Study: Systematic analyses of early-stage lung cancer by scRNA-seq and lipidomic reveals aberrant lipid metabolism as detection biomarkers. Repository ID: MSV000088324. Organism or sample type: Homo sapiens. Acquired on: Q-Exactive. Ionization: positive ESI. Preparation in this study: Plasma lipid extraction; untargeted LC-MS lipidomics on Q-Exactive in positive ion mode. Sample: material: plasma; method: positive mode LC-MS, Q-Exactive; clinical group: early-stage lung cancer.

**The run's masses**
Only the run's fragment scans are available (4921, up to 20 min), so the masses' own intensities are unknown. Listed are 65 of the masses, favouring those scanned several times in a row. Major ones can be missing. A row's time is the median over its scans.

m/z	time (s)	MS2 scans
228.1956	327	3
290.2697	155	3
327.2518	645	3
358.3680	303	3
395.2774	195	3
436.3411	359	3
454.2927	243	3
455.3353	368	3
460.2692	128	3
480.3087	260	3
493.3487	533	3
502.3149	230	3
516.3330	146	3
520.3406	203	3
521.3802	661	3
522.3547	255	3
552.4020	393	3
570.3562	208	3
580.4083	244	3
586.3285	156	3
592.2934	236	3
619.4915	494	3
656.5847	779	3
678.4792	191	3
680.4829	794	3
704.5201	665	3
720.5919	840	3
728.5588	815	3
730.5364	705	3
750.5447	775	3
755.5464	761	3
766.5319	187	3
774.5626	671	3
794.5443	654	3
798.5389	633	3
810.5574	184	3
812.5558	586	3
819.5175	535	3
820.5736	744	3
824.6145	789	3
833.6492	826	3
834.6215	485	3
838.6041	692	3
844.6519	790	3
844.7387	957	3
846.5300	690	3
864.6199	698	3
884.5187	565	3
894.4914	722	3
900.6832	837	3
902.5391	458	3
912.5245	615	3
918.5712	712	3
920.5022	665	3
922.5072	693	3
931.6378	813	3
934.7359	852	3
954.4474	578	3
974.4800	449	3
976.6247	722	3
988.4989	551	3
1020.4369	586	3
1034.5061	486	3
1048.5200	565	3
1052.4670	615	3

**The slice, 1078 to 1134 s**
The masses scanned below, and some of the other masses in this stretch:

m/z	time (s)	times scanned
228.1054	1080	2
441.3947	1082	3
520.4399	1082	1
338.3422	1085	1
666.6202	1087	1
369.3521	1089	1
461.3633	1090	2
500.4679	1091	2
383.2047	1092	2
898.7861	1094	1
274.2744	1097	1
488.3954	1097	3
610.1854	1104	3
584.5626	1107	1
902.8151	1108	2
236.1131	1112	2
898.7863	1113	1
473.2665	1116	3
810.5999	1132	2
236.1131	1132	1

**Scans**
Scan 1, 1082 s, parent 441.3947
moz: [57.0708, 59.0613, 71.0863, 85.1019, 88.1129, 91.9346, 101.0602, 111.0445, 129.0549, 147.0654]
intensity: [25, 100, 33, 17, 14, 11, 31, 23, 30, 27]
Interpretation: Likely formula C27H52O4 ([M+H]+, ion C27H53O4+). Confidence 0.90.
Ranked candidates for C27H52O4 [M+H]+:
  CCCCCCCCCCCCCOC(=O)CCCCC(=O)OCCCCCCCC (in silico), p=0.14
  something else, p=0.86
Peaks:
  147.0654 C6H11O4+
  129.0549 C6H9O3+
  111.0445 C6H7O2+
  101.0602 C5H9O2+
  85.1019 C6H13+
  71.0863 C5H11+
  57.0708 C4H9+

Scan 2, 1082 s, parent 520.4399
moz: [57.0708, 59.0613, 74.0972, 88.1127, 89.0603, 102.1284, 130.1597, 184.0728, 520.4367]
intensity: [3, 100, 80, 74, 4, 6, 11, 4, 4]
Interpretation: By mass alone: 130.1597 C8H20N+, 102.1284 C6H16N+, 88.1127 C5H14N+, 74.0972 C4H12N+, 59.0613 C2H7N2+. No formula scored well. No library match.

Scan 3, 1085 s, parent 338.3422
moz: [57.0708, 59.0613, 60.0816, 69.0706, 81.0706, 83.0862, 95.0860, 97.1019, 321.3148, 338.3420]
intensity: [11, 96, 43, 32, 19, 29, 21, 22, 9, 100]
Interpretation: Likely formula C22H43NO ([M+H]+, ion C22H44NO+). Confidence 0.80.
Peaks:
  338.3420 C22H44NO+ (precursor)
  321.3148 C22H41O+ loss of NH3
  97.1019 C7H13+
  95.0860 C7H11+
  83.0862 C6H11+
  81.0706 C6H9+
  69.0706 C5H9+
  60.0816 C3H10N+
  57.0708 C4H9+

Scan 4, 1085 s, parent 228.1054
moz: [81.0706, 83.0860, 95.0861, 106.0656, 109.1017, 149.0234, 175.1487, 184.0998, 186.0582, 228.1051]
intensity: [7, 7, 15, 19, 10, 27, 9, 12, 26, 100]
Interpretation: Ion formula probably C11H18NO2S+. The call may need more than this one scan. Confidence 0.73.
Peaks:
  228.1051 C11H18NO2S+ (precursor)
  186.0582 C8H12NO2S+ loss of C3H6
  109.1017 C8H13+
  106.0656 C7H8N+
  95.0861 C7H11+
  83.0860 C6H11+
  81.0706 C6H9+

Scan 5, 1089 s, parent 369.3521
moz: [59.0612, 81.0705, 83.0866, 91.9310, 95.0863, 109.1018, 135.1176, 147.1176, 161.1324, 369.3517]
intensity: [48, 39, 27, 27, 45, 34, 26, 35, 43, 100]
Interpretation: Composition C27H45+; not identified further. May be an in-source fragment. Confidence 1.00.
Peaks:
  369.3517 C27H45+ (precursor)
  161.1324 C12H17+
  147.1176 C11H15+
  135.1176 C10H15+
  109.1018 C8H13+
  95.0863 C7H11+
  83.0866 C6H11+
  81.0705 C6H9+

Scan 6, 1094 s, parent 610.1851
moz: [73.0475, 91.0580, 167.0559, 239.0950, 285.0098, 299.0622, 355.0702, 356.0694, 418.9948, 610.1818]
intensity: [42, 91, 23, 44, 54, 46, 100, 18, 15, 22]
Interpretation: Reads as siloxane background ion. Confidence 0.95.

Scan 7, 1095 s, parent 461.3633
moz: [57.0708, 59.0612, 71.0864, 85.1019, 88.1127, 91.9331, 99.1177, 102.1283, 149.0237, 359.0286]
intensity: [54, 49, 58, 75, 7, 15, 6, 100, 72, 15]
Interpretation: Likely formula C29H48O4 ([M+H]+, ion C29H49O4+). Confidence 0.87.
Peaks:
  149.0237 C8H5O3+
  99.1177 C7H15+
  85.1019 C6H13+
  71.0864 C5H11+
  57.0708 C4H9+

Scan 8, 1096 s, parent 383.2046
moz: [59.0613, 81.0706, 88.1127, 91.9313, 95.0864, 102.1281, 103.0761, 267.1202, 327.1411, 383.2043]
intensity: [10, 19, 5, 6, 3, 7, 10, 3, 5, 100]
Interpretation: [M+Na]+ of C18H32O7; best candidate, uncertain: Tributyl citrate, CCCCOC(=O)CC(O)(CC(=O)OCCCC)C(=O)OCCCC. Confidence 0.69.
Ranked candidates for C18H32O7 [M+Na]+:
  Tributyl citrate, CCCCOC(=O)CC(O)(CC(=O)OCCCC)C(=O)OCCCC, p=0.69
  something else, p=0.31
Peaks:
  383.2043 C18H32NaO7+ (precursor)
  327.1411 C14H24NaO7+ loss of C4H8
  267.1202 C12H20NaO5+
  103.0761 C5H11O2+
  95.0864 C7H11+
  81.0706 C6H9+

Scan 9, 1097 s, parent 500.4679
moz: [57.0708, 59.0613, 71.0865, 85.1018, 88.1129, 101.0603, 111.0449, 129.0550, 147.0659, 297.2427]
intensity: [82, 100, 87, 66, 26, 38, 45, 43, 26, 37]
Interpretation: Composition C30H62NO4+; not identified further. Confidence 0.94.
Peaks:
  147.0659 C6H11O4+
  129.0550 C6H9O3+
  111.0449 C6H7O2+
  101.0603 C5H9O2+
  85.1018 C6H13+
  71.0865 C5H11+
  57.0708 C4H9+

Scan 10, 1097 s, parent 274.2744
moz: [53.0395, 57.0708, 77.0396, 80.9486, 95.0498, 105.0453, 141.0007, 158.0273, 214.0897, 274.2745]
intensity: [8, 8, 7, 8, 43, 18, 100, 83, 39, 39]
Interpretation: Composition C16H36NO2+; not identified further. Much of the strong signal is not assigned to this ion.

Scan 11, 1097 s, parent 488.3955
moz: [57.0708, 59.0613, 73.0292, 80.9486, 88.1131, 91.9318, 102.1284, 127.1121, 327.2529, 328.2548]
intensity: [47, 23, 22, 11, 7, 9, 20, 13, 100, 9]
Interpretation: Ion formula probably C27H54NO6+.
Peaks:
  327.2529 C19H35O4+
  127.1121 C8H15O+
  73.0292 C3H5O2+
  57.0708 C4H9+

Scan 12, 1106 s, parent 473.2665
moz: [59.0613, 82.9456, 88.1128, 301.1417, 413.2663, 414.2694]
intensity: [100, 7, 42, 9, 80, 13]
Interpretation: By mass alone: 88.1128 C5H14N+, 59.0613 C2H7N2+. Ranked ion formulas (unconfirmed): C26H37N2O6+, score 0.09. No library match.

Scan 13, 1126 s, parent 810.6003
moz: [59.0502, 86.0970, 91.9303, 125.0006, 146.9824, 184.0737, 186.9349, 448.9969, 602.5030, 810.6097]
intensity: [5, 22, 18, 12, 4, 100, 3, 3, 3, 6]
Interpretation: Likely formula C46H84NO8P ([M+H]+, ion C46H85NO8P+). Confidence 0.90.
Peaks:
  810.6097 C46H85NO8P+ (precursor)
  125.0006 C2H6O4P+
  86.0970 C5H12N+
  59.0502 C3H7O+

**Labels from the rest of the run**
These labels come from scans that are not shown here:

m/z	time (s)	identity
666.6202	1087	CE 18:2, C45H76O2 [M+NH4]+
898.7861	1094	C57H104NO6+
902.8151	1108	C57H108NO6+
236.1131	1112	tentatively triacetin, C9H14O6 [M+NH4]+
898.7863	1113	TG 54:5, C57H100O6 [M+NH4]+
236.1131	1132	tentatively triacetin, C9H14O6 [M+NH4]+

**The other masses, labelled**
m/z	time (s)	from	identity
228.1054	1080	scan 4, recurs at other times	tentatively C11H18NO2S+ (perhaps background, or a peak's tail)
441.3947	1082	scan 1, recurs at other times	probably C27H52O4 [M+H]+ (perhaps background, or a peak's tail)
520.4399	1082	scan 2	unknown
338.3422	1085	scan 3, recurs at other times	probably C22H43NO [M+H]+ (perhaps background, or a peak's tail)
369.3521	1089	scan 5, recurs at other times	C27H45+ (perhaps background, or a peak's tail)
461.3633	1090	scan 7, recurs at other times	probably C29H48O4 [M+H]+ (perhaps background, or a peak's tail)
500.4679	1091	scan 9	C30H62NO4+
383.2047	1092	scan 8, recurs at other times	tentatively Tributyl citrate, C18H32O7 [M+Na]+, usually a lab contaminant (perhaps background, or a peak's tail)
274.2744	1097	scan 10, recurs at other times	probably C16H36NO2+ (the spectrum may be mixed) (perhaps background, or a peak's tail)
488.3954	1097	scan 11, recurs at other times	tentatively C27H54NO6+ (perhaps background, or a peak's tail)
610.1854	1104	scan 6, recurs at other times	probably a siloxane background ion (perhaps background, or a peak's tail)
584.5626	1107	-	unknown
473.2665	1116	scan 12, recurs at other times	unknown (perhaps background, or a peak's tail)
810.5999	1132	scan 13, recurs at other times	probably C46H84NO8P [M+H]+ (perhaps background, or a peak's tail)